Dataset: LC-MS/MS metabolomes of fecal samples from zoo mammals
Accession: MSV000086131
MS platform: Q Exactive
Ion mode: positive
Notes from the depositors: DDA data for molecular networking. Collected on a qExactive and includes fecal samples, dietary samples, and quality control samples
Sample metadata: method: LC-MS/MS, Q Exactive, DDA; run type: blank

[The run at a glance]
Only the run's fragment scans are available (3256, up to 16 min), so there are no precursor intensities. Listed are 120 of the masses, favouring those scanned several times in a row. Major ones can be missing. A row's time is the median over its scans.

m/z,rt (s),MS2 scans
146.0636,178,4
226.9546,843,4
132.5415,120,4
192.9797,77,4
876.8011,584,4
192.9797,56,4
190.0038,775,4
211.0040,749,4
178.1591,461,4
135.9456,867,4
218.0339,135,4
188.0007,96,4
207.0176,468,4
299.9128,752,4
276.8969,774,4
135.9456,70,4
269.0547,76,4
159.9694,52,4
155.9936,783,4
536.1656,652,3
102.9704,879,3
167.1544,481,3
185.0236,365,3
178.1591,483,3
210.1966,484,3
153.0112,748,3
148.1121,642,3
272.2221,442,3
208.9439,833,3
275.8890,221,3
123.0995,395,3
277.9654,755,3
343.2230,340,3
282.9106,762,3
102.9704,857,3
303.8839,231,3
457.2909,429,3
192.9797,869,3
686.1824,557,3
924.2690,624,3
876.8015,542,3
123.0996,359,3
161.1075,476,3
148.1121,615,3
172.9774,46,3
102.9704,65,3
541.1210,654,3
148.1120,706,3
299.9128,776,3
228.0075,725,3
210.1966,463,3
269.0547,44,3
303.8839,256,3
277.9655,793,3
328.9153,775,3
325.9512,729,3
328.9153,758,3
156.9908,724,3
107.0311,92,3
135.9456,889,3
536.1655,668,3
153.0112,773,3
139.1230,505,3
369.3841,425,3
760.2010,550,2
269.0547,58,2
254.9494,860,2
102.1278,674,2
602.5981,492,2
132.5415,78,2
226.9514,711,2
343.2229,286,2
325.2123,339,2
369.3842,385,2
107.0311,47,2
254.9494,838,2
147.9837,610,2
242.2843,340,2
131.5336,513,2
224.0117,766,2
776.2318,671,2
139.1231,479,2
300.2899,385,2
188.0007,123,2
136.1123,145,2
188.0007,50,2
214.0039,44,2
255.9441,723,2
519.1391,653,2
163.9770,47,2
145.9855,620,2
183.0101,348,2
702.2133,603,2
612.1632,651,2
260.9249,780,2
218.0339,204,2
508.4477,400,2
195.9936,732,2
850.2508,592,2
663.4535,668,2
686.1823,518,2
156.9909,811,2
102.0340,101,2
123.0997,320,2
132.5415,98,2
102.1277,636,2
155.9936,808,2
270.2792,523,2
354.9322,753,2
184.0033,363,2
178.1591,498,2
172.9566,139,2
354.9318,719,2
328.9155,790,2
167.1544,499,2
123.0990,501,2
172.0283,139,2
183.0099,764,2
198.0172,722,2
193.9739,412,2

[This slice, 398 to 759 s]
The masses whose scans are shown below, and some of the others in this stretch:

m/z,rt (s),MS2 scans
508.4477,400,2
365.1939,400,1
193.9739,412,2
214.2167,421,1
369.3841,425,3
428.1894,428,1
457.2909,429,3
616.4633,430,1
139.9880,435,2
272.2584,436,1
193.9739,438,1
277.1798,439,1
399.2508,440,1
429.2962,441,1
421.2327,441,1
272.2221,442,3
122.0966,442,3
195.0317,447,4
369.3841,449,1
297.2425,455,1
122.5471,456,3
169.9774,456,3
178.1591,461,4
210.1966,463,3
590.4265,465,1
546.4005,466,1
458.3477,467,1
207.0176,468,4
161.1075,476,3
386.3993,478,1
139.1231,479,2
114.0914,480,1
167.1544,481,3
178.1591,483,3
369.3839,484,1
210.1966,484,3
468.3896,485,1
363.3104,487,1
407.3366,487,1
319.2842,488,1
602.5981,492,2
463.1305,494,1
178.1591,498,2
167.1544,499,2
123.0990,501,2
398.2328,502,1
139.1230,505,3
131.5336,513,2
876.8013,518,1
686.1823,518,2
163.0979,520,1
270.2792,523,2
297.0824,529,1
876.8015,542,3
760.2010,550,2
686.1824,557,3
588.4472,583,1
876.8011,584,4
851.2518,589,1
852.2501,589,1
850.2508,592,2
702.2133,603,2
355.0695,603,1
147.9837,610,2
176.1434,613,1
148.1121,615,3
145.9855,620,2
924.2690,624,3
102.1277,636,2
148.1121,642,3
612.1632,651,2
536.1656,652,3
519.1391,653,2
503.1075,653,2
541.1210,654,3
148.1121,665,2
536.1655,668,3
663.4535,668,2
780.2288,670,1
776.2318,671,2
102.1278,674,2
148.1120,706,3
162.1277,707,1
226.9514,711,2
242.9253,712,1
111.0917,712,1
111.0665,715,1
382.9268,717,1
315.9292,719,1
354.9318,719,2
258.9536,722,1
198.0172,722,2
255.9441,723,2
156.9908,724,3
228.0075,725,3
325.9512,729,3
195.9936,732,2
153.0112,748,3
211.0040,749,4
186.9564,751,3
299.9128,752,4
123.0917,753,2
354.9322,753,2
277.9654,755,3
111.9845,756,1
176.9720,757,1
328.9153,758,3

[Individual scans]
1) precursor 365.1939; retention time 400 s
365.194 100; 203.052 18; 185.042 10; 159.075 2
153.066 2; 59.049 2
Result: Best ion formula, uncertain: C18H30NaO6+. This scan alone may not settle the call.
Assigned peaks:
  365.194 = precursor
  203.052 = C6H12NaO6+
  185.042 = C6H10NaO5+
  59.049 = C3H7O+

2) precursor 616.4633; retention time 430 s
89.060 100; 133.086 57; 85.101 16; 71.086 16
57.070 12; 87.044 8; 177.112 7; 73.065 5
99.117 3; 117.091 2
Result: Likely formula C30H62O11 ([M+NH4]+, ion C30H66NO11+). Likely class: Organooxygen compounds.
Assigned peaks:
  177.112 = C8H17O4+
  133.086 = C6H13O3+
  89.060 = C4H9O2+
  87.044 = C4H7O2+
  85.101 = C6H13+
  73.065 = C4H9O+
  71.086 = C5H11+
  57.070 = C4H9+
Candidates for C30H62O11 [M+NH4]+, with the chance of each:
  CCCCCCCCCCOCCOCCOCCOCCOCCOCCOCCOCCOCCOCCO 46%
  something else 54%

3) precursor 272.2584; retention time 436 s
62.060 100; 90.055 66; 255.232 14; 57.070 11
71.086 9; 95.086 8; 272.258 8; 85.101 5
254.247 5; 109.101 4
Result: NAE 14:0, C16H33NO2, [M+H]+; N-acylethanolamine by its class-specific fragments.
Assigned peaks:
  272.258 = precursor
  255.232 = C16H31O2+ loss of NH3
  254.247 = C16H32NO+ loss of H2O
  95.086 = C7H11+
  90.055 = C3H8NO2+
  85.101 = C6H13+
  71.086 = C5H11+
  62.060 = C2H8NO+
  57.070 = C4H9+

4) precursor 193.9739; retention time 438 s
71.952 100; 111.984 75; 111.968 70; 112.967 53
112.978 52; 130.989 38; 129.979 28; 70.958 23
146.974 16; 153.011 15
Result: Likely inorganic or metal-containing ion.

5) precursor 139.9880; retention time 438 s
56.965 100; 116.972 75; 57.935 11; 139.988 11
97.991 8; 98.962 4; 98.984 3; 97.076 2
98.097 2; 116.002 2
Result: Likely inorganic or metal-containing ion.

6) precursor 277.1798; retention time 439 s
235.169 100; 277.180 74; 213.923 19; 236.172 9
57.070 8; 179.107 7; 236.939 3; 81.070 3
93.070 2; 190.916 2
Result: Likely formula C17H24O3 ([M+H]+, ion C17H25O3+).
Assigned peaks:
  277.180 = precursor
  235.169 = C15H23O2+ loss of C2H2O
  179.107 = C11H15O2+ loss of C6H10O
  57.070 = C4H9+
Candidates for C17H24O3 [M+H]+, with the chance of each:
  (2,6-ditert-butyl-4-formylphenyl) acetate, CC(=O)Oc1c(C(C)(C)C)cc(C=O)cc1C(C)(C)C 21%
  (2,4-ditert-butyl-6-formylphenyl) acetate, CC(=O)Oc1c(C=O)cc(C(C)(C)C)cc1C(C)(C)C 5%
  (3,6-ditert-butyl-2-formylphenyl) acetate, CC(=O)Oc1c(C(C)(C)C)ccc(C(C)(C)C)c1C=O 3%
  CC(=O)OC=C1C=C(C(C)(C)C)C(=O)C(C(C)(C)C)=C1 3%
  something else 68%

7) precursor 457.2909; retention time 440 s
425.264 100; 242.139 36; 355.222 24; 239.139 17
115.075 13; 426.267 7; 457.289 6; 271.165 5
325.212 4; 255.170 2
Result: Best ion formula, uncertain: C23H41N2O7+.
Assigned peaks:
  457.289 = precursor
  425.264 = C22H37N2O6+ loss of CH4O
  355.222 = C18H31N2O5+
  271.165 = C13H23N2O4+
  242.139 = C12H20NO4+
  239.139 = C12H19N2O3+
  115.075 = C6H11O2+

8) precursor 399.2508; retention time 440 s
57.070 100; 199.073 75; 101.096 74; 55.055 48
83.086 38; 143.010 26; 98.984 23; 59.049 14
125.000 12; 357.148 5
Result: Neutral formula C18H39O7P ([M+H]+); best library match Tri(butoxyethyl)phosphate, SMILES CCCCOCCOP(=O)(OCCOCCCC)OCCOCCCC. Compound class: Organic acids and derivatives > Organic phosphoric acids and derivatives.
Assigned peaks:
  199.073 = C6H16O5P+
  143.010 = C2H8O5P+
  125.000 = C2H6O4P+
  101.096 = C6H13O+ (piece *CCOCCCC)
  98.984 = H4O4P+
  83.086 = C6H11+
  59.049 = C3H7O+
  57.070 = C4H9+ (piece *CCCC)
  55.055 = C4H7+

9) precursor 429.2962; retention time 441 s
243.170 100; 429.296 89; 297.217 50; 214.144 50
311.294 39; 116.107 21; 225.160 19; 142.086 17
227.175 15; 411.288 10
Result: Likely formula C22H40N2O6 ([M+H]+, ion C22H41N2O6+).
Assigned peaks:
  429.296 = precursor
  311.294 = C20H39O2+
  297.217 = C16H29N2O3+
  243.170 = C12H23N2O3+
  227.175 = C12H23N2O2+
  225.160 = C12H21N2O2+
  214.144 = C11H20NO3+
  142.086 = C7H12NO2+
  116.107 = C6H14NO+

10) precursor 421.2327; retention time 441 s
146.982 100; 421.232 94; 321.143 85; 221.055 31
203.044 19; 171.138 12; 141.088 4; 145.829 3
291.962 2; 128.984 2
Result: Appears at about the same time as scan 8, and together they fit one molecule, C18H39O7P, as [M+H]+ there and [M+Na]+ here. That would make the ion C18H39NaO7P+.
Assigned peaks:
  421.232 = precursor
  321.143 = C12H27NaO6P+
  221.055 = C6H15NaO5P+
  203.044 = C6H13NaO4P+
  171.138 = C10H19O2+
  146.982 = C2H5NaO4P+
Candidates for C18H39O7P [M+Na]+, with the chance of each:
  Tri(butoxyethyl)phosphate, CCCCOCCOP(=O)(OCCOCCCC)OCCOCCCC 17%
  something else 83%

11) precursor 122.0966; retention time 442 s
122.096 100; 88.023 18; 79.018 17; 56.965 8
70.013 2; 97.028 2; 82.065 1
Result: Best ion formula, uncertain: C8H12N+. The call may need more than this one scan.

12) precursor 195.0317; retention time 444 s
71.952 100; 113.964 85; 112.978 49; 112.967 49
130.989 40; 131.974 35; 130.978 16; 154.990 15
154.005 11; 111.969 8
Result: Likely inorganic or metal-containing ion.

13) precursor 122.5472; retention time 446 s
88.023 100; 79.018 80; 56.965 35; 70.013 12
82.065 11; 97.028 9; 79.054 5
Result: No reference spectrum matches. No formula scored well.

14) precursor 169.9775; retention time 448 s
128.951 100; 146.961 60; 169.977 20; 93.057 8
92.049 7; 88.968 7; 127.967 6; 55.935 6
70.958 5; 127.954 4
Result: Likely inorganic or metal-containing ion.

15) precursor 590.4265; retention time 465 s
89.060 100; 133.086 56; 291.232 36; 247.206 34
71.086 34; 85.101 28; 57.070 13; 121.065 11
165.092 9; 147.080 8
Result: Likely formula C31H56O9 ([M+NH4]+, ion C31H60NO9+). Likely class: Phenol ethers.
Assigned peaks:
  291.232 = C19H31O2+
  247.206 = C17H27O+
  165.092 = C10H13O2+
  147.080 = C10H11O+
  121.065 = C8H9O+
  85.101 = C6H13+
  71.086 = C5H11+
  57.070 = C4H9+
Candidates for C31H56O9 [M+NH4]+, with the chance of each:
  CCCCCCCCCc1ccc(OCCOCCOCCOCCOCCOCCOCCOCCO)cc1 42%
  CCCCCCC(C)(C)c1ccc(OCCOCCOCCOCCOCCOCCOCCOCCO)cc1 7%
  CCC(C)CCC(CC)c1ccc(OCCOCCOCCOCCOCCOCCOCCOCCO)cc1 3%
  something else 48%

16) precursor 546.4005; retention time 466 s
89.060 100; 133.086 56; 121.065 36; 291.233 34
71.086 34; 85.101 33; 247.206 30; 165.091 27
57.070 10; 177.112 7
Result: Likely formula C29H52O8 ([M+NH4]+, ion C29H56NO8+). Likely class: Phenol ethers.
Assigned peaks:
  291.233 = C19H31O2+
  247.206 = C17H27O+
  165.091 = C10H13O2+
  121.065 = C8H9O+
  85.101 = C6H13+
  71.086 = C5H11+
  57.070 = C4H9+
Candidates for C29H52O8 [M+NH4]+, with the chance of each:
  CCCCCCCCCc1ccc(OCCOCCOCCOCCOCCOCCOCCO)cc1 49%
  CCCCCCC(C)(C)c1ccc(OCCOCCOCCOCCOCCOCCOCCO)cc1 6%
  CCC(C)CCC(CC)c1ccc(OCCOCCOCCOCCOCCOCCOCCO)cc1 5%
  CC(C)CCCCCCc1ccc(OCCOCCOCCOCCOCCOCCOCCO)cc1 3%
  something else 37%

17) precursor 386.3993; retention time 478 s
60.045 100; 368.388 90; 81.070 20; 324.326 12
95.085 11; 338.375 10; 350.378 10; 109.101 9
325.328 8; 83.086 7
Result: Likely formula C24H51NO2 ([M+H]+, ion C24H52NO2+).
Assigned peaks:
  368.388 = C24H50NO+ loss of H2O
  350.378 = C24H48N+ loss of 2 H2O
  324.326 = C21H42NO+
  109.101 = C8H13+
  95.085 = C7H11+
  83.086 = C6H11+
  81.070 = C6H9+
  60.045 = C2H6NO+

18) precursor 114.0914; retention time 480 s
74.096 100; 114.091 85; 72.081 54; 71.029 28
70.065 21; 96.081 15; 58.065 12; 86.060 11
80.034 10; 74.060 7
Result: Ion formula C6H12NO+; adduct and structure open.
Assigned peaks:
  114.091 = precursor
  96.081 = C6H10N+ loss of H2O
  86.060 = C4H8NO+ loss of C2H4
  74.060 = C3H8NO+ loss of C3H4
  72.081 = C4H10N+ loss of C2H2O
  70.065 = C4H8N+ loss of C2H4O
  58.065 = C3H8N+ loss of C3H4O

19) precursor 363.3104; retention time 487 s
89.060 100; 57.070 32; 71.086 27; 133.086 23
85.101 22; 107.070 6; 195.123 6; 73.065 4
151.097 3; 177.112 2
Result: C20H42O5, seen as [M+H]+. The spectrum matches 3,6,9,12-Tetraoxatetracosan-1-ol, CCCCCCCCCCCCOCCOCCOCCOCCO (MSI level 2). The spectrum does not place double bonds or branches.
Assigned peaks:
  195.123 = C8H19O5+
  151.097 = C6H15O4+
  107.070 = C4H11O3+
  85.101 = C6H13+
  73.065 = C4H9O+
  71.086 = C5H11+
  57.070 = C4H9+

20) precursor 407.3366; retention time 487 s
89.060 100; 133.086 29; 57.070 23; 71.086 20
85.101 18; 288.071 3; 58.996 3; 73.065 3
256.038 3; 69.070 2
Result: Tentative: Laureth-5 (C22H46O6, [M+H]+), CCCCCCCCCCCCOCCOCCOCCOCCOCCO, or a close isomer. The spectrum does not place double bonds or branches. Class: Organooxygen compounds.
Assigned peaks:
  85.101 = C6H13+
  73.065 = C4H9O+
  71.086 = C5H11+
  69.070 = C5H9+
  57.070 = C4H9+

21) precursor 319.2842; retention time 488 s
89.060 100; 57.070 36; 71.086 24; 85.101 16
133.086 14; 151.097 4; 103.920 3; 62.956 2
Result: Neutral formula C18H38O4 ([M+H]+); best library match Triethylene Glycol Monododecyl Ether, SMILES C(CCC)CCCCCCCCOCCOCCOCCO. Branching and double-bond position are not determined by this spectrum.
Assigned peaks:
  151.097 = C6H15O4+
  85.101 = C6H13+
  71.086 = C5H11+
  57.070 = C4H9+

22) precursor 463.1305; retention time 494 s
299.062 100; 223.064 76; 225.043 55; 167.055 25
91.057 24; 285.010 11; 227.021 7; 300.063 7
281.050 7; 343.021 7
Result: Likely siloxane background ion.

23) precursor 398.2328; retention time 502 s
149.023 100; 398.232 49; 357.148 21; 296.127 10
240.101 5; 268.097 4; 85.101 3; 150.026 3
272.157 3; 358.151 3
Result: Ion formula C24H32NO4+; adduct and structure open. Likely class: Benzene and substituted derivatives.
Assigned peaks:
  398.232 = precursor
  268.097 = C16H14NO3+
  240.101 = C15H14NO2+
  149.023 = C8H5O3+

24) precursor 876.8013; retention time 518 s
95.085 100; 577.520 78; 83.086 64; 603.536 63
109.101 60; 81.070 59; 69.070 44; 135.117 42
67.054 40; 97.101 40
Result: [M+NH4]+ of TG 52:2, C55H102O6 (rule-based lipid annotation).
Assigned peaks:
  603.536 = C39H71O4+
  577.520 = C37H69O4+
  135.117 = C10H15+
  109.101 = C8H13+
  97.101 = C7H13+
  95.085 = C7H11+
  83.086 = C6H11+
  81.070 = C6H9+
  69.070 = C5H9+
  67.054 = C5H7+

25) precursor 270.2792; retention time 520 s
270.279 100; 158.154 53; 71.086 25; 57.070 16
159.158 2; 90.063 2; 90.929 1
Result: Likely formula C17H35NO ([M+H]+, ion C17H36NO+).
Assigned peaks:
  270.279 = precursor
  158.154 = C9H20NO+
  71.086 = C5H11+
  57.070 = C4H9+
Candidates for C17H35NO [M+H]+, with the chance of each:
  N,N-bis(2-ethylhexyl)formamide, CCCCC(CC)CN(C=O)CC(CC)CCCC 28%
  N,N-dioctylformamide, CCCCCCCCN(C=O)CCCCCCCC 6%
  N-octylnonanamide, CCCCCCCCNC(=O)CCCCCCCC 4%
  something else 62%

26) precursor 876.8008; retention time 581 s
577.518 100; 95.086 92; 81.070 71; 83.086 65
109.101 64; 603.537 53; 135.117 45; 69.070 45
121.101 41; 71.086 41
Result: [M+NH4]+ of TG 52:2, C55H102O6 (rule-based lipid annotation).
Assigned peaks:
  603.537 = C39H71O4+
  577.518 = C37H69O4+
  135.117 = C10H15+
  121.101 = C9H13+
  109.101 = C8H13+
  95.086 = C7H11+
  83.086 = C6H11+
  81.070 = C6H9+
  71.086 = C5H11+
  69.070 = C5H9+

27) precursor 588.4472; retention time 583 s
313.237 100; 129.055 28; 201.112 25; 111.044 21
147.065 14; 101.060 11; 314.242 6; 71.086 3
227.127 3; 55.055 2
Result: Likely formula C32H58O8 ([M+NH4]+, ion C32H62NO8+).
Assigned peaks:
  313.237 = C18H33O4+
  201.112 = C10H17O4+
  147.065 = C6H11O4+
  129.055 = C6H9O3+
  111.044 = C6H7O2+
  101.060 = C5H9O2+

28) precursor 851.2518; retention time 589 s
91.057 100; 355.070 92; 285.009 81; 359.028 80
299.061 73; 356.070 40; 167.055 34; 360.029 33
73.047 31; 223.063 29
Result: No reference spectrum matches. No formula scored well.

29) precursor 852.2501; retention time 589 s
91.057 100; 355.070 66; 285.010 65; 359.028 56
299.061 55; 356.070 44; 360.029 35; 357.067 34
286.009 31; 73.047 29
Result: Likely siloxane background ion.

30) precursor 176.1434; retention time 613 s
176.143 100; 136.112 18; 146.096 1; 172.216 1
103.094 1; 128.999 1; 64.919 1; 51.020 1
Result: Ion formula C12H18N+; adduct and structure open.
Assigned peaks:
  176.143 = precursor
  146.096 = C10H12N+ loss of C2H6
  136.112 = C9H14N+ loss of C3H4

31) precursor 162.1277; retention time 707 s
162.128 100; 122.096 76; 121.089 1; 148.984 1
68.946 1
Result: Likely formula C11H15N ([M+H]+, ion C11H16N+).
Assigned peaks:
  162.128 = precursor
  122.096 = C8H12N+ loss of C3H4

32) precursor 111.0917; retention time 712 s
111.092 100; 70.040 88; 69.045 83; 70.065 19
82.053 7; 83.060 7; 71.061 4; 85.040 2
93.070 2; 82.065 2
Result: Best ion formula, uncertain: C6H11N2+.
Assigned peaks:
  111.092 = precursor
  83.060 = C4H7N2+ loss of C2H4
  71.061 = C3H7N2+ loss of C3H4
  70.065 = C4H8N+ loss of C2H3N
  69.045 = C3H5N2+ loss of C3H6

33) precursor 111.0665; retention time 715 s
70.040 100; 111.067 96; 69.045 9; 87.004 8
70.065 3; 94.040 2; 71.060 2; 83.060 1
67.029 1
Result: Ion formula C4H7N4+; adduct and structure open.
Assigned peaks:
  111.067 = precursor
  69.045 = C3H5N2+ loss of CH2N2

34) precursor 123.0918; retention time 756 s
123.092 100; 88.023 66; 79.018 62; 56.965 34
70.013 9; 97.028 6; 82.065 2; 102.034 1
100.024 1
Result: Best ion formula, uncertain: C7H11N2+. The call may need more than this one scan. Some main peaks are unassigned, so the spectrum may be mixed.

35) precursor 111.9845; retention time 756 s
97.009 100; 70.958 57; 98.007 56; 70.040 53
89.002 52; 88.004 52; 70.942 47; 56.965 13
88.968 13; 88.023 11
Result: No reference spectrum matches. No formula scored well.

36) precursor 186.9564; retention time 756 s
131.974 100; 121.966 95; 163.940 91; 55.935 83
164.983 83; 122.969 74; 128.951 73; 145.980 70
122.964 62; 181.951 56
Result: Likely inorganic or metal-containing ion.

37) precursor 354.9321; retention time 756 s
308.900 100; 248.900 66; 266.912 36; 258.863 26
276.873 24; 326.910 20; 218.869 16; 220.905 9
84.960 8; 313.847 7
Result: Likely inorganic or metal-containing ion.

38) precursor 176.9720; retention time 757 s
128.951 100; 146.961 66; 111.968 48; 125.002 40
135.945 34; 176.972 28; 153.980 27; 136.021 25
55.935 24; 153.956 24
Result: Likely inorganic or metal-containing ion.

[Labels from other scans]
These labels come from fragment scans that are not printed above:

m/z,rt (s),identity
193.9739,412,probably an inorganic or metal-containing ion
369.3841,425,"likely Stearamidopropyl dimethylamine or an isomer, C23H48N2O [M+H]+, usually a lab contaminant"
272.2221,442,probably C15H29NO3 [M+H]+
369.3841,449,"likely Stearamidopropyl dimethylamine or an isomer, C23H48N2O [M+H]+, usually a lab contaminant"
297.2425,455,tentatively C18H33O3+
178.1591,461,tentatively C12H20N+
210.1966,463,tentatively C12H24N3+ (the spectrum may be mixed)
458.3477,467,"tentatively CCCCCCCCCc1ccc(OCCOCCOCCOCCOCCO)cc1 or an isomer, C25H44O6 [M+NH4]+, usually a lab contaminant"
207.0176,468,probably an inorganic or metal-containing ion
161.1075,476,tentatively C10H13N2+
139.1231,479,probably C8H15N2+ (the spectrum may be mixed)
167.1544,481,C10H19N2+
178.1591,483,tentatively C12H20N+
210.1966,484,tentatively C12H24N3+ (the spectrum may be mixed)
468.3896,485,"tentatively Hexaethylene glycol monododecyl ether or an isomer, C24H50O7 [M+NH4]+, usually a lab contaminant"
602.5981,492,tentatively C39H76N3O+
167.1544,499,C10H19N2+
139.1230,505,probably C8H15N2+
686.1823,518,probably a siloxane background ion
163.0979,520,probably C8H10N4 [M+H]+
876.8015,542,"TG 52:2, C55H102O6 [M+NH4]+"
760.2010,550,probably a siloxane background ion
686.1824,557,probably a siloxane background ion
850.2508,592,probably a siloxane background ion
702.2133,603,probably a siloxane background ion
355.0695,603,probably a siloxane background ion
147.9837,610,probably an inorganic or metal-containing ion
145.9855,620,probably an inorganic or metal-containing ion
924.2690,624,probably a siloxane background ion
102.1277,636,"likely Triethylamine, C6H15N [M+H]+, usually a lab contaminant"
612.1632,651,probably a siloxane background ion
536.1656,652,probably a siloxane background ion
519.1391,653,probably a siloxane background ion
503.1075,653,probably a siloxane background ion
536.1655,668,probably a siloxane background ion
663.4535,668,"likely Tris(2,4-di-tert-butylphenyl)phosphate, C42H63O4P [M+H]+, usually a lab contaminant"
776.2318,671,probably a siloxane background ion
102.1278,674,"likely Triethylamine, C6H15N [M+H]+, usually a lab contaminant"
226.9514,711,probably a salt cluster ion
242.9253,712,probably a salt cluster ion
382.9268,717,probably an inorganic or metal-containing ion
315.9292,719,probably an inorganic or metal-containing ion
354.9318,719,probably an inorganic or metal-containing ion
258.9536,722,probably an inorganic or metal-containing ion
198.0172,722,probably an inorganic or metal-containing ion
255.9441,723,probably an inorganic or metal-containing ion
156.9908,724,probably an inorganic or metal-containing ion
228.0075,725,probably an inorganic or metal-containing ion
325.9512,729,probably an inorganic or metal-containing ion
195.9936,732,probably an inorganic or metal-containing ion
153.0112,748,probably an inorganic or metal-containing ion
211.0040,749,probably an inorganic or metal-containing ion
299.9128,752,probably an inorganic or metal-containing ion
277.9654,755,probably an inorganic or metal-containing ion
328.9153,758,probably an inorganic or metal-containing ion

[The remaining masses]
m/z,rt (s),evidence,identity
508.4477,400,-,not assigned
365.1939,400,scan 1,tentatively C18H30NaO6+
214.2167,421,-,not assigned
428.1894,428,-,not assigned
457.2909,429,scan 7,tentatively C23H41N2O7+
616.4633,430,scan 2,"probably C30H62O11 [M+NH4]+, in a PEG-type series, so probably a contaminant"
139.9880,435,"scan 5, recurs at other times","probably an inorganic or metal-containing ion (perhaps background, or a peak's tail)"
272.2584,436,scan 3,"NAE 14:0, C16H33NO2 [M+H]+"
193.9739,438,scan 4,probably an inorganic or metal-containing ion
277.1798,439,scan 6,probably C17H24O3 [M+H]+
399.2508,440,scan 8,"putatively Tri(butoxyethyl)phosphate, C18H39O7P [M+H]+, usually a lab contaminant"
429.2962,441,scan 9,probably C22H40N2O6 [M+H]+
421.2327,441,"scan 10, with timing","probably [M+Na]+ of the molecule that gives 399.2508 (putatively Tri(butoxyethyl)phosphate), usually a lab contaminant"
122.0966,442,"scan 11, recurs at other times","tentatively C8H12N+ (perhaps background, or a peak's tail)"
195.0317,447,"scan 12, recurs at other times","probably an inorganic or metal-containing ion (perhaps background, or a peak's tail)"
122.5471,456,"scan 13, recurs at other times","not assigned (perhaps background, or a peak's tail)"
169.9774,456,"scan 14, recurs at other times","probably an inorganic or metal-containing ion (perhaps background, or a peak's tail)"
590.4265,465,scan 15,probably C31H56O9 [M+NH4]+
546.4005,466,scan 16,probably C29H52O8 [M+NH4]+
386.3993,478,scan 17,probably C24H51NO2 [M+H]+
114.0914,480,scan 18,C6H12NO+
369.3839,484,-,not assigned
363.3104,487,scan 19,"putatively 3,6,9,12-Tetraoxatetracosan-1-ol or an isomer, C20H42O5 [M+H]+, usually a lab contaminant"
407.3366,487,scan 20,"tentatively Laureth-5 or an isomer, C22H46O6 [M+H]+, usually a lab contaminant"
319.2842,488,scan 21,"putatively Triethylene Glycol Monododecyl Ether or an isomer, C18H38O4 [M+H]+, usually a lab contaminant"
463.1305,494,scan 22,probably a siloxane background ion
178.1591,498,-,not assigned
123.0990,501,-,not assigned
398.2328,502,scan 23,C24H32NO4+
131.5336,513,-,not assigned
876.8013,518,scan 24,"TG 52:2, C55H102O6 [M+NH4]+"
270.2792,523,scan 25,probably C17H35NO [M+H]+
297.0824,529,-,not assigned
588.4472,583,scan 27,probably C32H58O8 [M+NH4]+
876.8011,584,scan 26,"TG 52:2, C55H102O6 [M+NH4]+"
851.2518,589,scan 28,not assigned
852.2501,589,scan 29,probably a siloxane background ion
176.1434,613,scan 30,C12H18N+
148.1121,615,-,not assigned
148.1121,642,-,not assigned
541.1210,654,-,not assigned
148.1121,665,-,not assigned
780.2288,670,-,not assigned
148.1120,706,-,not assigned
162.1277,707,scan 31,probably C11H15N [M+H]+
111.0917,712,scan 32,tentatively C6H11N2+
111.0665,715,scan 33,C4H7N4+
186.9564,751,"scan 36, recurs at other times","probably an inorganic or metal-containing ion (perhaps background, or a peak's tail)"
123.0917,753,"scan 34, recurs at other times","tentatively C7H11N2+ (the spectrum may be mixed) (perhaps background, or a peak's tail)"
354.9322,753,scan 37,probably an inorganic or metal-containing ion
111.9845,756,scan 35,not assigned
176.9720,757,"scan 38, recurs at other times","probably an inorganic or metal-containing ion (perhaps background, or a peak's tail)"

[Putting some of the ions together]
- At 440 s, 2 masses probably come from one molecule, putatively Tri(butoxyethyl)phosphate (C18H39O7P), usually a lab contaminant: 399.2508 [M+H]+ and 421.2327 [M+Na]+.